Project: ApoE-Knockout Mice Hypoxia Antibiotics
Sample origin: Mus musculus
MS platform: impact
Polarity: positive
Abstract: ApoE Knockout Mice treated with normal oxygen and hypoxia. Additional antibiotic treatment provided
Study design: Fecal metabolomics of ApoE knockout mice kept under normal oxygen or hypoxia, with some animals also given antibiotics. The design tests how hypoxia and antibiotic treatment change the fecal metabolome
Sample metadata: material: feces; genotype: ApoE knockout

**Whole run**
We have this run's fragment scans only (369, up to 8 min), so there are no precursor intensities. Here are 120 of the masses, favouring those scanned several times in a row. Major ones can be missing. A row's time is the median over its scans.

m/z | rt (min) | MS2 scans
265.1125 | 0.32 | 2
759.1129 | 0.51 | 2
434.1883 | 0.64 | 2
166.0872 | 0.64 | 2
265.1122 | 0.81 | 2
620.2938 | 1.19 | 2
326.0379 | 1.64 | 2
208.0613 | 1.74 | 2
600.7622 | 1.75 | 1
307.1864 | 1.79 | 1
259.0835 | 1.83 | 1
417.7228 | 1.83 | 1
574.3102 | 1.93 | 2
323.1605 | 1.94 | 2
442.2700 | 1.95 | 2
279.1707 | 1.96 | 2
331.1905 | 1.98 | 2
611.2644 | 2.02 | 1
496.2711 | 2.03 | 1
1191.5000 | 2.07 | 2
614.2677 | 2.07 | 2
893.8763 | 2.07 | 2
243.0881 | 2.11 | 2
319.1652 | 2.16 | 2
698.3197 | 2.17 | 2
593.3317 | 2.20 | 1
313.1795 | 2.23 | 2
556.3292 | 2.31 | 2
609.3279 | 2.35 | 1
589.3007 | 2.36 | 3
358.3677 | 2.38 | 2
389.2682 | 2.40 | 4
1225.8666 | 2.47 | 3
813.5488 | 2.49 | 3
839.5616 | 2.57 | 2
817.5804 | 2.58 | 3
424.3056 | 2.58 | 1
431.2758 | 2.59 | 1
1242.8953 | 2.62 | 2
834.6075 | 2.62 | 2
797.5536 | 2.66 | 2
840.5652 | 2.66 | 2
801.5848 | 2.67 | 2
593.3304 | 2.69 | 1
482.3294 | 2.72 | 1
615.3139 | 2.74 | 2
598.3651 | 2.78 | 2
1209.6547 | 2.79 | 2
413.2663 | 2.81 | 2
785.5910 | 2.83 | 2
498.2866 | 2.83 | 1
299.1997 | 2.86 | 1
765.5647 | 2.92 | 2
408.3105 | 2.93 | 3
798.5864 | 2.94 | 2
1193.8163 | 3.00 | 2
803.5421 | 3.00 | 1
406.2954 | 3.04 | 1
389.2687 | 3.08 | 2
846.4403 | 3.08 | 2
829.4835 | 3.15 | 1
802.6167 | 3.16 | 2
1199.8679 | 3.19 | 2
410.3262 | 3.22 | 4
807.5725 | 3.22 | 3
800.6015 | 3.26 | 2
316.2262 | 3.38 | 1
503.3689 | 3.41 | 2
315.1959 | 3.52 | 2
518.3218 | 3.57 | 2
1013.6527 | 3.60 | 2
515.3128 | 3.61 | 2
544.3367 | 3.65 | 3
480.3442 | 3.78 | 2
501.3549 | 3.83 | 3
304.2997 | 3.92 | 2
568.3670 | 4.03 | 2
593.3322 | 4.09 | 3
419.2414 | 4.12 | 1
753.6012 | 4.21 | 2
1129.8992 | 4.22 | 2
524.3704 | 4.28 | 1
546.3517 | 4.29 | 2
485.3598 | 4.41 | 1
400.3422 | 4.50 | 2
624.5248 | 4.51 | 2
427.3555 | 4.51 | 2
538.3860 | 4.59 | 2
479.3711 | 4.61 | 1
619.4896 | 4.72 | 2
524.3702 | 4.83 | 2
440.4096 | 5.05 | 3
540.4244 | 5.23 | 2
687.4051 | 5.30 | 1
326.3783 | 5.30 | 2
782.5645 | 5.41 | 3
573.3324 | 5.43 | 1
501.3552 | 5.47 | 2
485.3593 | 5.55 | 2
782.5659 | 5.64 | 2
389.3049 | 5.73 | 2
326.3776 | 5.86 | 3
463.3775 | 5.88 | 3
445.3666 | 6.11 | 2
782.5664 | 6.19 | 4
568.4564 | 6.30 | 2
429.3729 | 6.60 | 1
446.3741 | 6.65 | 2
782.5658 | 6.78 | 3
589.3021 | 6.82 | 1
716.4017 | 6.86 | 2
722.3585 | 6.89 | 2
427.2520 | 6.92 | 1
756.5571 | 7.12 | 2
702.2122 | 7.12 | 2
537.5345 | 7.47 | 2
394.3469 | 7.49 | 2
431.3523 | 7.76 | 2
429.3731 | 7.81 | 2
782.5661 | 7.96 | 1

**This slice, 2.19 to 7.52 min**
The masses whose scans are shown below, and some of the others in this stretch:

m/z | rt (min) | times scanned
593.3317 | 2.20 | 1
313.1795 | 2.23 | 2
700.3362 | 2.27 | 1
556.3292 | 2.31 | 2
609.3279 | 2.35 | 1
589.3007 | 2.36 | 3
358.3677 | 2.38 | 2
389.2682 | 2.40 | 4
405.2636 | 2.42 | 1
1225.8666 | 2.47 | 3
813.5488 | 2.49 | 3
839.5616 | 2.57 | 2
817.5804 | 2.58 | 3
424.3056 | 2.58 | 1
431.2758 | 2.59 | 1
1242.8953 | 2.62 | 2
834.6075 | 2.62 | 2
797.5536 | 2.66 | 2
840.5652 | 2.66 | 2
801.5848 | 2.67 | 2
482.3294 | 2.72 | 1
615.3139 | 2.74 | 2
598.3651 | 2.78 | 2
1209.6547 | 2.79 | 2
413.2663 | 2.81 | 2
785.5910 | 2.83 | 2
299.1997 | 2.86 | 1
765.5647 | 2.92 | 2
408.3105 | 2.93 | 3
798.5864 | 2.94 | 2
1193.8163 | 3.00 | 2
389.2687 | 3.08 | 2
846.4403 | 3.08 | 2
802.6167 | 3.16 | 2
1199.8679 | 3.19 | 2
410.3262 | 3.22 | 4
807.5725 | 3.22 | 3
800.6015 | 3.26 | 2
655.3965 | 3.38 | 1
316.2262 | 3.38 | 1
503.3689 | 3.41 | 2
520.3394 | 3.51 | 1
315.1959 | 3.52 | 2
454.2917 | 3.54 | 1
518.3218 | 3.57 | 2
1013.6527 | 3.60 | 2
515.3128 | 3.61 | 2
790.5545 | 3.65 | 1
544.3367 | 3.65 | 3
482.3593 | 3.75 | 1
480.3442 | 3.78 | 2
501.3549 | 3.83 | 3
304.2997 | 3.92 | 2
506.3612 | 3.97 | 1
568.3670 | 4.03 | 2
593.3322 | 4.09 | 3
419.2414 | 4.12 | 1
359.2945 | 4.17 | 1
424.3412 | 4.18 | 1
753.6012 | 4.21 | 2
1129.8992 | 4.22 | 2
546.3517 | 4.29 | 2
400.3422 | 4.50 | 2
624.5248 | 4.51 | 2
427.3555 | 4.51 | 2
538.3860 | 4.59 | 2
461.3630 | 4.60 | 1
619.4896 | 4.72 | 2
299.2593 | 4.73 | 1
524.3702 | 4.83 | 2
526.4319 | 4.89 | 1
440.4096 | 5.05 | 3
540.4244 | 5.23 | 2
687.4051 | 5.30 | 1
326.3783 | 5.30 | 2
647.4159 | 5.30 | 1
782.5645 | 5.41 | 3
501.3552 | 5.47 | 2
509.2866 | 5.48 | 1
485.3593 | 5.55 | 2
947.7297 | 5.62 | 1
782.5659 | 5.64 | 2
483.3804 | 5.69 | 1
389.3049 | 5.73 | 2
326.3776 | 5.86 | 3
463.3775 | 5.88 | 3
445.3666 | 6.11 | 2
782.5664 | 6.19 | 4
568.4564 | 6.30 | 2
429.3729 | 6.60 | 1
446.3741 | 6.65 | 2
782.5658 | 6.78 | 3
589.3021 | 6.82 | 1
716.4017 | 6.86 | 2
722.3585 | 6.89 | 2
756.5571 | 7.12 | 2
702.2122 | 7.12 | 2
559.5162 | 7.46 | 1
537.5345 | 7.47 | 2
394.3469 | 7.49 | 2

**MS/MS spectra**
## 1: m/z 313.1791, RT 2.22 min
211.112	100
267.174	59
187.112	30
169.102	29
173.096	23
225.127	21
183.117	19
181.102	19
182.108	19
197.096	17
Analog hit: 9-hydroxy-1,4a-dimethyl-7-propan-2-yl-2,3,4,9,10,10a-hexahydrophenanthrene-1-carboxylic acid | CC(C)c1ccc2c(c1)C(O)CC1C(C)(C(=O)O)CCCC21C | [M+H-H2O]+ | delta +13.9793 | +O -H2. Ion formula C20H25O3+. The link is tentative.
Peak assignments: 169.102 C13H13+ | 173.096 C12H13O+ | 181.102 C14H13+ | 183.117 C14H15+ | 187.112 C13H15O+ | 197.096 C14H13O+ | 211.112 C15H15O+ | 225.127 C16H17O+ (C4H8O2 lost) | 267.174 C19H23O+ (CH2O2 lost)

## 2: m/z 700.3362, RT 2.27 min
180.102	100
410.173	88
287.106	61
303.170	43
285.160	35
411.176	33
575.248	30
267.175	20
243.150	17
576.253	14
C35H50N5O8S+; most likely C35H49N5O8S as [M+H]+. No structure assigned. Estimated probability 0.90. Likely class: Tetrapyrroles and derivatives.
Peak assignments: 180.102 C10H14NO2+ | 243.150 C15H19N2O+ | 303.170 C17H23N2O3+
Candidates for C35H49N5O8S [M+H]+, with the chance of each: CCC1=C(C)C(Cc2[nH]c(Cc3[nH]c(CC4NC(=O)C(C)=C4CC)c(C)c3CCC(=O)O)c(CCC(=O)NCCS(=O)(=O)O)c2C)NC1=O (in silico) (6%) | CCC1=C(C)C(Cc2[nH]c(Cc3[nH]c(CC4NC(=O)C(C)=C4CC)c(C)c3CCC(=O)NCCS(=O)(=O)O)c(CCC(=O)O)c2C)NC1=O (in silico) (5%) | something else (89%)

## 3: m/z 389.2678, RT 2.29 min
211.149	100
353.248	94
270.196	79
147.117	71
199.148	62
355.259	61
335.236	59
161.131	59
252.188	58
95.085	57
The ion is C24H37O4+. Estimated probability 1.00. Likely class: Steroids and steroid derivatives.
Peak assignments: 95.085 C7H11+ | 147.117 C11H15+ | 199.148 C15H19+ | 211.149 C16H19+ | 335.236 C24H31O+ (3 H2O lost) | 353.248 C24H33O2+ (2 H2O lost)

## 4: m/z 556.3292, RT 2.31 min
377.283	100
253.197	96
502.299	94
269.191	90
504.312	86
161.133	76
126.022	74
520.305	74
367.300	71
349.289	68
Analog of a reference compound (CC(C=CC(=O)NCCS(=O)(=O)O)C1CCC2C3C(O)C(O)C4CC(O)CCC4(C)C3CCC12C); mass difference +42.0470, +C3H6. Ion C29H50NO7S+, neutral C29H49NO7S. Treat the relationship as a lead only.
Peak assignments: 126.022 C2H8NO3S+ | 161.133 C12H17+ | 253.197 C19H25+ | 269.191 C19H25O+ | 349.289 C26H37+ | 367.300 C26H39O+ | 377.283 C27H37O+ | 502.299 C29H44NO4S+ (3 H2O lost)

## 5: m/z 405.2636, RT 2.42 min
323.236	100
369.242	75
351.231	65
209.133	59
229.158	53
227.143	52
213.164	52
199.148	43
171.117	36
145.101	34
Level 3: related to the [M+H]+ ion of Dehydrocholic acid, CC(CCC(=O)O)C1CCC2C3C(=O)CC4CC(=O)CCC4(C)C3CC(=O)C12C, with +H2 (+2.0157 Da). Formula C24H36O5, [M+H]+. Treat the relationship as a lead only.
Peak assignments: 145.101 C11H13+ | 171.117 C13H15+ | 199.148 C15H19+ | 209.133 C16H17+ | 213.164 C16H21+ | 227.143 C16H19O+ | 229.158 C16H21O+ | 323.236 C23H31O+ | 351.231 C24H31O2+ (3 H2O lost) | 369.242 C24H33O3+ (2 H2O lost)

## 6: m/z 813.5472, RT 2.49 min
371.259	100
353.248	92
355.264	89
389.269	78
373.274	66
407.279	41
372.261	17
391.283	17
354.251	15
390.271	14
Best ion formula, uncertain: C48H77O10+. Estimated probability 0.77. Likely class: Steroids and steroid derivatives.
Peak assignments: 353.248 C24H33O2+ | 355.264 C24H35O2+ | 371.259 C24H35O3+ | 373.274 C24H37O3+ | 389.269 C24H37O4+ | 391.283 C24H39O4+ | 407.279 C24H39O5+

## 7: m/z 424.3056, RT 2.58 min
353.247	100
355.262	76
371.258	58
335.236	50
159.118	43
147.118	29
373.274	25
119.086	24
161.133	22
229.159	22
C24H42NO5+; most likely C24H38O5 as [M+NH4]+. No structure assigned. Estimated probability 0.99. Likely class: Steroids and steroid derivatives.
Peak assignments: 119.086 C9H11+ | 147.118 C11H15+ | 159.118 C12H15+ | 161.133 C12H17+ | 229.159 C16H21O+ | 335.236 C24H31O+ | 353.247 C24H33O2+ | 371.258 C24H35O3+ (2 H2O + NH3 lost)
Candidates for C24H38O5 [M+NH4]+, with the chance of each: 3-alpha-7-beta-12-keto, CC(CCC(=O)O)C1CCC2C3C(O)CC4CC(O)CCC4(C)C3CC(=O)C12C (23%) | CC(CCC(=O)O)C1CCC2C3C(O)C(=O)C4CC(O)CCC4(C)C3CCC12C (9%) | CC(CCC(=O)O)C1CCC2C3C(CCC12C)C1(C)CCC(O)CC1(O)C3C=O (4%) | CC(CCC(=O)O)C1CCC2C3COC(=O)C4CC(O)CCC4(C)C3CCC12C (3%) | something else (61%)

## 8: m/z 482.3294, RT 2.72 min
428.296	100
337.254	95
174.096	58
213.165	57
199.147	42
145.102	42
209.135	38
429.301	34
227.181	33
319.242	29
C27H48NO4S+; most likely C27H47NO4S as [M+H]+. No structure assigned. Estimated probability 0.95. Likely class: Steroids and steroid derivatives.
Peak assignments: 145.102 C11H13+ | 174.096 C8H16NOS+ | 209.135 C16H17+ | 213.165 C16H21+ | 227.181 C17H23+ | 319.242 C24H31+ | 337.254 C24H33O+
Candidates for C27H47NO4S [M+H]+, with the chance of each: CSCCNC(=O)CCC(C)C1CCC2C3C(O)CC4CC(O)CCC4(C)C3CC(O)C12C (52%) | CSCCNC(=O)CCC(C)C1CCC2C3C(O)C(O)C4CC(O)CCC4(C)C3CCC12C (9%) | something else (39%)

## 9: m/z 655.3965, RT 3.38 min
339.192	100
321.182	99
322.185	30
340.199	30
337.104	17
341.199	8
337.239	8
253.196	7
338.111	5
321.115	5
Best ion formula, uncertain: C40H56NaO6+. Estimated probability 0.75.
Peak assignments: 253.196 C19H25+ | 321.115 C20H17O4+ | 321.182 C20H26NaO2+ | 337.239 C20H33O4+ | 339.192 C20H28NaO3+ | 341.199 C18H29O6+

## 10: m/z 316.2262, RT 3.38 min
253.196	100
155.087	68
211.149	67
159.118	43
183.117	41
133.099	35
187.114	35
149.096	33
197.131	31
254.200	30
The ion is C20H30NO2+. Estimated probability 0.95.
Peak assignments: 149.096 C10H13O+ | 155.087 C12H11+ | 159.118 C12H15+ | 183.117 C14H15+ | 187.114 C13H15O+ | 211.149 C16H19+ | 253.196 C19H25+ (CH5NO2 lost)
Candidates, with the chance of each: CC(C)c1ccc2c(c1)C(O)CC1C(C)(C(N)=O)CCCC21C as [M+H]+ (in silico) (8%) | CC(C)c1ccc2c(c1)CC1OC(=O)C3(C)CCCC2(C)C13 as [M+NH4]+ (7%) | something else (85%)

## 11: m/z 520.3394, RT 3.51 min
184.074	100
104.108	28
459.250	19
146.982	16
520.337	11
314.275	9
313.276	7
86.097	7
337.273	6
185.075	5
Tentatively the lipid LPC 18:2 (C26H50NO7P, [M+H]+). Estimated probability 0.52.
Peak assignments: 86.097 C5H12N+ | 104.108 C5H14NO+ | 184.074 C5H15NO4P+ | 313.276 C19H37O3+ | 337.273 C21H37O3+ | 520.337 C26H51NO7P+ precursor

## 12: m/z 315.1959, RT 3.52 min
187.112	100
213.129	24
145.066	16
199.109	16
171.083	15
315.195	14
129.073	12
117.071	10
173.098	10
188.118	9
[M+H]+ of C20H26O3; a weak lead is CC(C)c1ccc2c(c1)C(=O)CC1C(C)(C(=O)O)CCCC21C or something close to it. A better scan would help confirm this. Estimated probability 0.61.
Peak assignments: 117.071 C9H9+ | 145.066 C10H9O+ | 173.098 C12H13O+ | 187.112 C13H15O+ | 213.129 C15H17O+ | 315.195 C20H27O3+ precursor
Candidates for C20H26O3 [M+H]+, with the chance of each: CC(C)c1ccc2c(c1)C(=O)CC1C(C)(C(=O)O)CCCC21C (42%) | CC(C)c1ccc2c(c1)C(=O)CC1C(C)(OC=O)CCCC21C (11%) | something else (47%)

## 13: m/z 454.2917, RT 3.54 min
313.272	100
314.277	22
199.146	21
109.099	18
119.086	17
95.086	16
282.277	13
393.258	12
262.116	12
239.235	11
The ion is C21H45NO7P+. A better scan would help confirm this.

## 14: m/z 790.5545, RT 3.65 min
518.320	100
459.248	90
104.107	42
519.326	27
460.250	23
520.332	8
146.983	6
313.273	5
Tentatively the lipid PC 34:2;O2 (C42H80NO10P, [M+H]+). A better scan would help confirm this. Estimated probability 0.51.
Peak assignments: 104.107 C5H14NO+ | 146.983 C4H4O4P+ | 313.273 C19H37O3+

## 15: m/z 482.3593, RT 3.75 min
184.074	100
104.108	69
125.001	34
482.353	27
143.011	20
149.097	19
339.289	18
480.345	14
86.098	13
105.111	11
Tentatively the lipid PC O-16:0 (C24H52NO6P, [M+H]+). A better scan would help confirm this. Estimated probability 0.56.
Peak assignments: 104.108 C5H14NO+ | 125.001 C2H6O4P+ | 143.011 C2H8O5P+ | 149.097 C10H13O+ | 184.074 C5H15NO4P+ | 339.289 C21H39O3+

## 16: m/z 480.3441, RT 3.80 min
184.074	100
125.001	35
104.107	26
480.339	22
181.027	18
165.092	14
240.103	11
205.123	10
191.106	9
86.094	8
C24H51NO6P+; most likely C24H50NO6P as [M+H]+. No structure assigned. Estimated probability 0.96. Likely class: Glycerophospholipids.
Peak assignments: 104.107 C5H14NO+ | 125.001 C2H6O4P+ | 165.092 C10H13O2+ | 181.027 C5H10O5P+ | 184.074 C5H15NO4P+ | 205.123 C13H17O2+

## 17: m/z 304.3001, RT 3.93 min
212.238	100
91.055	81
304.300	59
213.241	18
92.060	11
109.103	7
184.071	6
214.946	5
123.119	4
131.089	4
The ion is C21H38N+. Estimated probability 0.97. Likely class: Benzene and substituted derivatives. A better scan would help confirm this.
Peak assignments: 91.055 C7H7+ | 109.103 C8H13+ | 212.238 C14H30N+ (C7H8 lost) | 304.300 C21H38N+ precursor

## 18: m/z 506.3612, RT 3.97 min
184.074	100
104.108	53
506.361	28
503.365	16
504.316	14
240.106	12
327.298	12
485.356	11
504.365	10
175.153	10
The ion is C26H53NO6P+. Estimated probability 0.99. Likely class: Glycerophospholipids.
Peak assignments: 104.108 C5H14NO+ | 184.074 C5H15NO4P+ | 506.361 C26H53NO6P+ precursor

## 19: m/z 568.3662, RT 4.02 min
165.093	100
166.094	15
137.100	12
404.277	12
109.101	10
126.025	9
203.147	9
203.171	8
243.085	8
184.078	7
Best ion formula, uncertain: C31H54NO6S+. Estimated probability 0.67.
Peak assignments: 109.101 C8H13+ | 165.093 C10H13O2+ | 203.147 C11H23OS+ | 243.085 C15H15OS+

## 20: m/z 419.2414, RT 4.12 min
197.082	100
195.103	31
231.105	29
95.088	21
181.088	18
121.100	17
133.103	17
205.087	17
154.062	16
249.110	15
The ion is C24H35O6+. A better scan would help confirm this. Estimated probability 0.91.
Peak assignments: 121.100 C9H13+ | 133.103 C10H13+ | 195.103 C11H15O3+ | 197.082 C10H13O4+ | 205.087 C12H13O3+

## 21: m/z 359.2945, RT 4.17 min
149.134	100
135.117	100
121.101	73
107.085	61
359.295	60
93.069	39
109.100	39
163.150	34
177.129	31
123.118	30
Tentatively Lithocholic acid, CC(CCC(=O)O)C1CCC2C3CCC4CC(O)CCC4(C)C3CCC12C (C24H40O3, [M+H-H2O]+). Estimated probability 0.59. Likely class: Steroids and steroid derivatives.
Peak assignments: 107.085 C8H11+ | 121.101 C9H13+ | 123.118 C9H15+ | 135.117 C10H15+ | 149.134 C11H17+ | 163.150 C12H19+ | 177.129 C12H17O+ | 359.295 C24H39O2+ precursor
Candidates for C24H40O3 [M+H-H2O]+, with the chance of each: Lithocholic acid, CC(CCC(=O)O)C1CCC2C3CCC4CC(O)CCC4(C)C3CCC12C (59%) | CC(CCC(=O)O)C1CCC2C3CCC4CCCC(O)C4(C)C3CCC12C (4%) | 7alpha-Hydroxy-5beta-cholan-24-oic Acid, CC(CCC(=O)O)C1CCC2C3C(O)CC4CCCCC4(C)C3CCC12C (3%) | something else (34%)

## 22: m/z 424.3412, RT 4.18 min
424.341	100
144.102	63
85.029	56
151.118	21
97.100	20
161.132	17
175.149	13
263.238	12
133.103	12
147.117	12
Best ion formula, uncertain: C25H46NO4+. Estimated probability 0.58.
Peak assignments: 85.029 C4H5O2+ | 97.100 C7H13+ | 133.103 C10H13+ | 144.102 C7H14NO2+ | 147.117 C11H15+ | 161.132 C12H17+ | 175.149 C13H19+ | 263.238 C18H31O+ | 424.341 C25H46NO4+ precursor

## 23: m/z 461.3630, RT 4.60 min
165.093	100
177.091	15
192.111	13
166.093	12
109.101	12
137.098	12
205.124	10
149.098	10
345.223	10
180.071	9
C29H49O4+; most likely C29H48O4 as [M+H]+. No structure assigned. Estimated probability 0.77. Likely class: Prenol lipids.
Peak assignments: 109.101 C8H13+ | 149.098 C10H13O+ | 165.093 C10H13O2+ | 177.091 C11H13O2+ | 205.124 C13H17O2+
Candidates, with the chance of each: 13'-carboxy-alpha-tocopherol, Cc1c(C)c2c(c(C)c1O)CCC(C)(CCCC(C)CCCC(C)CCCC(C)C(=O)O)O2 as [M+H]+ (44%) | Cc1c(C)c2c(c(C)c1O)CCC(C)(CCCC(C)CCCC(C)(O)CCC(O)C(C)(C)O)O2 as [M+H-H2O]+ (5%) | something else (51%)

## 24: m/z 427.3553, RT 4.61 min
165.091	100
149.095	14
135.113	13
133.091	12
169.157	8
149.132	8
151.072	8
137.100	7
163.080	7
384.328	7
C29H47O2+; most likely C29H46O2 as [M+H]+. No structure assigned. Estimated probability 0.77. Likely class: Prenol lipids.
Peak assignments: 149.132 C11H17+ | 165.091 C10H13O2+

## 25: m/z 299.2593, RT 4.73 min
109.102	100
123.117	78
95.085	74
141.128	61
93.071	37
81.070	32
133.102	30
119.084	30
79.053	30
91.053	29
Tentatively 10-Oxooctadecanoic acid, CCCCCCCCC(=O)CCCCCCCCC(=O)O (C18H34O3, [M+H]+). Estimated probability 0.61. Likely class: Fatty Acyls.
Peak assignments: 81.070 C6H9+ | 93.071 C7H9+ | 95.085 C7H11+ | 109.102 C8H13+ | 123.117 C9H15+ | 133.102 C10H13+ | 141.128 C9H17O+
Candidates for C18H34O3 [M+H]+, with the chance of each: 10-Oxooctadecanoic acid, CCCCCCCCC(=O)CCCCCCCCC(=O)O (61%) | something else (39%)

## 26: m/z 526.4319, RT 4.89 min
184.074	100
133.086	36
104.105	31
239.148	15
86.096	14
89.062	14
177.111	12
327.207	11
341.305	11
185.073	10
Low-mass fragments fit 86.096 C5H12N+.

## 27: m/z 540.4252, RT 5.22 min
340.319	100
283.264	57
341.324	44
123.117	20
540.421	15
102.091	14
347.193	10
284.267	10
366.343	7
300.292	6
Best ion formula, uncertain: C31H58NO6+. A better scan would help confirm this.

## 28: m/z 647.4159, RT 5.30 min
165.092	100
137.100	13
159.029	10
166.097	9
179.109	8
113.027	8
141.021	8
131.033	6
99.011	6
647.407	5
Best ion formula, uncertain: C37H59O9+. A better scan would help confirm this. Estimated probability 0.78.
Peak assignments: 159.029 C6H7O5+ | 165.092 C10H13O2+

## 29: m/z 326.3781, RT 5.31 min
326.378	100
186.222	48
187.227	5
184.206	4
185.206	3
[M]+ of C22H48N; a weak lead is Didecyl-dimethylammonium, CCCCCCCCCC[N+](C)(C)CCCCCCCCCC or something close to it. Estimated probability 0.58. Likely class: Organonitrogen compounds. A better scan would help confirm this.
Peak assignments: 184.206 C12H26N+ | 186.222 C12H28N+ | 326.378 C22H48N+ precursor

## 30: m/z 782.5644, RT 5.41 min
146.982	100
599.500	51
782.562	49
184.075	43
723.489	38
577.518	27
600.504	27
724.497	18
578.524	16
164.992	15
Probably PC 34:1, C42H82NO8P, as [M+Na]+. Estimated probability 0.84.
Peak assignments: 146.982 C2H5NaO4P+ | 164.992 C2H7NaO5P+ | 782.562 C42H82NNaO8P+ precursor

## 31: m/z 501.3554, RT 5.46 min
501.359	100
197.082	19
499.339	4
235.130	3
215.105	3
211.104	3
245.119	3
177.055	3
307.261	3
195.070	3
Best ion formula, uncertain: C31H49O5+. A better scan would help confirm this.

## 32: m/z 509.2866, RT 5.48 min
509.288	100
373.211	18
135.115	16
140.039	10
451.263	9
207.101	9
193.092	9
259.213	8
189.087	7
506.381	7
Best ion formula, uncertain: C29H42NaO6+. A better scan would help confirm this.

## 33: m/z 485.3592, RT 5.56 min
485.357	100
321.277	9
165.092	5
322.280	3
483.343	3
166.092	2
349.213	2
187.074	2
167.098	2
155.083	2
Best ion formula, uncertain: C29H50NaO4+. This ion alone may not settle the call.

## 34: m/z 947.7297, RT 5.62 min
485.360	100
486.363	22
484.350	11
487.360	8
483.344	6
Best ion formula, uncertain: C58H100NaO8+. This ion alone may not settle the call. Estimated probability 0.71.
Peak assignments: 483.344 C29H48NaO4+ | 485.360 C29H50NaO4+

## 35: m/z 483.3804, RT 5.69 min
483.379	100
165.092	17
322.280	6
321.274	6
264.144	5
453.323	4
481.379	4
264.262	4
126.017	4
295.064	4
Not annotated.

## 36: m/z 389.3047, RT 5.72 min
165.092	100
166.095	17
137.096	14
C25H41O3+; most likely C25H40O3 as [M+H]+. No structure assigned. Estimated probability 0.79.
Peak assignments: 137.096 C9H13O+ | 165.092 C10H13O2+
Candidates for C25H40O3 [M+H]+, with the chance of each: CC(=O)C(C)CCCC(C)CCCC1(C)CCc2c(C)c(O)c(C)c(C)c2O1 (44%) | CCCCCCCCCCC1(C)CCc2c(C)c(OC(C)=O)c(C)c(C)c2O1 (4%) | something else (52%)

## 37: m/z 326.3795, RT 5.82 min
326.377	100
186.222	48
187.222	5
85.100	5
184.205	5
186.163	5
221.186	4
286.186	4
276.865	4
[M]+ of C22H48N; a weak lead is Didecyl-dimethylammonium, CCCCCCCCCC[N+](C)(C)CCCCCCCCCC or something close to it. Estimated probability 0.63. Likely class: Organonitrogen compounds. A better scan would help confirm this.
Peak assignments: 85.100 C6H13+ | 186.222 C12H28N+ | 326.377 C22H48N+ precursor
Candidates for C22H48N [M]+, with the chance of each: Didecyl-dimethylammonium, CCCCCCCCCC[N+](C)(C)CCCCCCCCCC (45%) | something else (55%)

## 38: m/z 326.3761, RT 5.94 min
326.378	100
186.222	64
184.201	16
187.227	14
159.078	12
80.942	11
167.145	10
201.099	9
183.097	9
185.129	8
[M]+ of C22H48N; a weak lead is Didecyl-dimethylammonium, CCCCCCCCCC[N+](C)(C)CCCCCCCCCC or something close to it.

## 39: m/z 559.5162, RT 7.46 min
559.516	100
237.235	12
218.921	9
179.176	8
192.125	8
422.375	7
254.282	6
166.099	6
C34H68N2NaO2+; most likely C34H68N2O2 as [M+Na]+. No structure assigned. This ion alone may not settle the call. Estimated probability 0.91.
Peak assignments: 237.235 C15H29N2+ | 559.516 C34H68N2NaO2+ precursor

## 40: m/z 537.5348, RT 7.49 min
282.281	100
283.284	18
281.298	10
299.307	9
Comes out with scan 39, and together they fit one molecule, C34H68N2O2, as [M+Na]+ there and [M+H]+ here. [M+H]+ of C34H68N2O2; a weak lead is N-[2-(hexadecanoylamino)ethyl]hexadecanamide, CCCCCCCCCCCCCCCC(=O)NCCNC(=O)CCCCCCCCCCCCCCC or something close to it. A better scan would help confirm this. Estimated probability 0.70.
Peak assignments: 281.298 C18H37N2+ | 282.281 C18H36NO+ | 299.307 C18H39N2O+

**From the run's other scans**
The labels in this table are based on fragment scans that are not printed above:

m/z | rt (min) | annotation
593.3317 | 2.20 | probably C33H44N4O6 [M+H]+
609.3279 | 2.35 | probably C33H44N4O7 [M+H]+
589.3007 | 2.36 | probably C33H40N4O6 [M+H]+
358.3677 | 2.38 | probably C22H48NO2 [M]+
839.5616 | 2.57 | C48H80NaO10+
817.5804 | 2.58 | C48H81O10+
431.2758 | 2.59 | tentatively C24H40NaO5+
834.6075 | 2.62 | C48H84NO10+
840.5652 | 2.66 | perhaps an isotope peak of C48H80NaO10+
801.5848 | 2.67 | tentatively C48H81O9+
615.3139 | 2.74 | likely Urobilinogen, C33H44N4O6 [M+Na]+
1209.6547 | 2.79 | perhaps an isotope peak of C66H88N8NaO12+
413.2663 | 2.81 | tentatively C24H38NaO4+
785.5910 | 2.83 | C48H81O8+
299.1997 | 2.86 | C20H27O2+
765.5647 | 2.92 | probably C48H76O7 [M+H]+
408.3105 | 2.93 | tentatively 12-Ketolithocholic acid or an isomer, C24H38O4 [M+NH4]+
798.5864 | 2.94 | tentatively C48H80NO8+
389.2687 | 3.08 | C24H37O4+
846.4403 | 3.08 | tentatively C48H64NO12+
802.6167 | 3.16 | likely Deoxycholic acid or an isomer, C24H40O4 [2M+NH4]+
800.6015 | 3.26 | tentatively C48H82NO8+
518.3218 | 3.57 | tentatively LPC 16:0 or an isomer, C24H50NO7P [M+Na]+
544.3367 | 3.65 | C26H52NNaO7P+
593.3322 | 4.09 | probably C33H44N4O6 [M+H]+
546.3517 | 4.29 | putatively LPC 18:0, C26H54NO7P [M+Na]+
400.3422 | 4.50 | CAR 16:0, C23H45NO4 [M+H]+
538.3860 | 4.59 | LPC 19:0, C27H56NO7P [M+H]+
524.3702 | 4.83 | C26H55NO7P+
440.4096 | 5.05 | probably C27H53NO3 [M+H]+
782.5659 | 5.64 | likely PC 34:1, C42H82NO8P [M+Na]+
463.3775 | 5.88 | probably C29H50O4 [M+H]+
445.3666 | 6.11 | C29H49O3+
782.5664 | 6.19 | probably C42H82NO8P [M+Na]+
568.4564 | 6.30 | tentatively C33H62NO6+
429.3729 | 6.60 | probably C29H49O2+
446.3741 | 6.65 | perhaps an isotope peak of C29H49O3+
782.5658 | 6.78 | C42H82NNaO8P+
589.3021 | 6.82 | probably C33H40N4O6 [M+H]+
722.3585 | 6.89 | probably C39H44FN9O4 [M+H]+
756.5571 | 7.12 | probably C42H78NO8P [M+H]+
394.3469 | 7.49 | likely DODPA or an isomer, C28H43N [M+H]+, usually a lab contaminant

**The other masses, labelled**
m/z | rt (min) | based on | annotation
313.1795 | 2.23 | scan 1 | C20H25O3+
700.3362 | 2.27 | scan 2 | probably C35H49N5O8S [M+H]+
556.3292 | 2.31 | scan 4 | C29H50NO7S+
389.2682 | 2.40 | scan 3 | C24H37O4+
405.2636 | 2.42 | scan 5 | probably C24H36O5 [M+H]+
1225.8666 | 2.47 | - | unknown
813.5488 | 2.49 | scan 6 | tentatively C48H77O10+
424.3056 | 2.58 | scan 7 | probably C24H38O5 [M+NH4]+
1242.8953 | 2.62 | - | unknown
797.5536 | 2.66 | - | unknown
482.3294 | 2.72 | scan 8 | probably C27H47NO4S [M+H]+
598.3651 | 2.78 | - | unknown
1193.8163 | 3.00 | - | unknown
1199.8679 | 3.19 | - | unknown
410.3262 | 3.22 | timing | probably [M+NH4]+ of the molecule that gives 802.6167 (likely Deoxycholic acid or an isomer)
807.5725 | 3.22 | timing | probably [2M+Na]+ of the molecule that gives 802.6167 (likely Deoxycholic acid or an isomer)
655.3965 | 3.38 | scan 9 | tentatively C40H56NaO6+
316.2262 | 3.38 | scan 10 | C20H30NO2+
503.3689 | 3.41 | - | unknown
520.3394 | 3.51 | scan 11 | tentatively LPC 18:2, C26H50NO7P [M+H]+
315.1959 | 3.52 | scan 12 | tentatively CC(C)c1ccc2c(c1)C(=O)CC1C(C)(C(=O)O)CCCC21C or an isomer, C20H26O3 [M+H]+
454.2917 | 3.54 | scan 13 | probably C21H45NO7P+
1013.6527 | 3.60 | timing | probably [2M+Na]+ of the molecule that gives 518.3218 (tentatively LPC 16:0 or an isomer)
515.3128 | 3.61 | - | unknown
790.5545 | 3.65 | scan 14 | tentatively PC 34:2;O2, C42H80NO10P [M+H]+
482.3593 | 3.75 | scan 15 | tentatively PC O-16:0, C24H52NO6P [M+H]+
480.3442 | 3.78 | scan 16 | probably C24H50NO6P [M+H]+
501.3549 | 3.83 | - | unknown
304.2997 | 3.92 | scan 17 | probably C21H38N+
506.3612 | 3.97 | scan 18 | C26H53NO6P+
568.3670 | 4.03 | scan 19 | tentatively C31H54NO6S+
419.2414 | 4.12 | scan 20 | probably C24H35O6+
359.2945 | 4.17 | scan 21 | tentatively Lithocholic acid, C24H40O3 [M+H-H2O]+
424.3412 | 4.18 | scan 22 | tentatively C25H46NO4+
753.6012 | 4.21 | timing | probably [2M+H]+ of the molecule that gives 359.2945 (tentatively Lithocholic acid)
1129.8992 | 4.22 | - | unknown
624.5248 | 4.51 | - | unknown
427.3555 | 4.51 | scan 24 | probably C29H46O2 [M+H]+
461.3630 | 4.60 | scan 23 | probably C29H48O4 [M+H]+
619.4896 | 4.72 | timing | probably [2M+Na]+ of the molecule that gives 299.2593 (tentatively 10-Oxooctadecanoic acid)
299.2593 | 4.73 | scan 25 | tentatively 10-Oxooctadecanoic acid, C18H34O3 [M+H]+
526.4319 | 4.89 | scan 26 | unknown
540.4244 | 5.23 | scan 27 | tentatively C31H58NO6+
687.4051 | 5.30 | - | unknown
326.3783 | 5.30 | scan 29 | tentatively Didecyl-dimethylammonium or an isomer, C22H48N [M]+, usually a lab contaminant
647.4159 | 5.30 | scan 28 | tentatively C37H59O9+
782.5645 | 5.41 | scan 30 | likely PC 34:1, C42H82NO8P [M+Na]+
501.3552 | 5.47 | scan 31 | tentatively C31H49O5+
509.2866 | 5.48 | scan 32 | tentatively C29H42NaO6+
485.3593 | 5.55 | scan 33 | tentatively C29H50NaO4+
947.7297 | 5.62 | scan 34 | tentatively C58H100NaO8+
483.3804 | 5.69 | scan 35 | unknown
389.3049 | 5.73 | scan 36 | probably C25H40O3 [M+H]+
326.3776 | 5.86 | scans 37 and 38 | tentatively Didecyl-dimethylammonium or an isomer, C22H48N [M]+, usually a lab contaminant
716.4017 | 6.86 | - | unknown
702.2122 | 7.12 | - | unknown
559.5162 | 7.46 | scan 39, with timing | probably [M+Na]+ of the molecule that gives 537.5345 (tentatively N-[2-(hexadecanoylamino)ethyl]hexadecanamide or an isomer), usually a lab contaminant
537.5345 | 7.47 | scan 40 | tentatively N-[2-(hexadecanoylamino)ethyl]hexadecanamide or an isomer, C34H68N2O2 [M+H]+, usually a lab contaminant

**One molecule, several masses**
- At 3.16 min, 3 masses probably come from one molecule, likely Deoxycholic acid or an isomer (C24H40O4): 802.6167 [2M+NH4]+, 410.3262 [M+NH4]+ and 807.5725 [2M+Na]+.
- At 3.57 min, 2 masses probably come from one molecule, tentatively LPC 16:0 or an isomer (C24H50NO7P): 518.3218 [M+Na]+ and 1013.6527 [2M+Na]+.
- At 4.17 min, 2 masses probably come from one molecule, tentatively Lithocholic acid (C24H40O3): 359.2945 [M+H-H2O]+ and 753.6012 [2M+H]+.
- At 4.73 min, 2 masses probably come from one molecule, tentatively 10-Oxooctadecanoic acid (C18H34O3): 299.2593 [M+H]+ and 619.4896 [2M+Na]+.
- At 7.47 min, 2 masses probably come from one molecule, tentatively N-[2-(hexadecanoylamino)ethyl]hexadecanamide or an isomer (C34H68N2O2), usually a lab contaminant: 537.5345 [M+H]+ and 559.5162 [M+Na]+.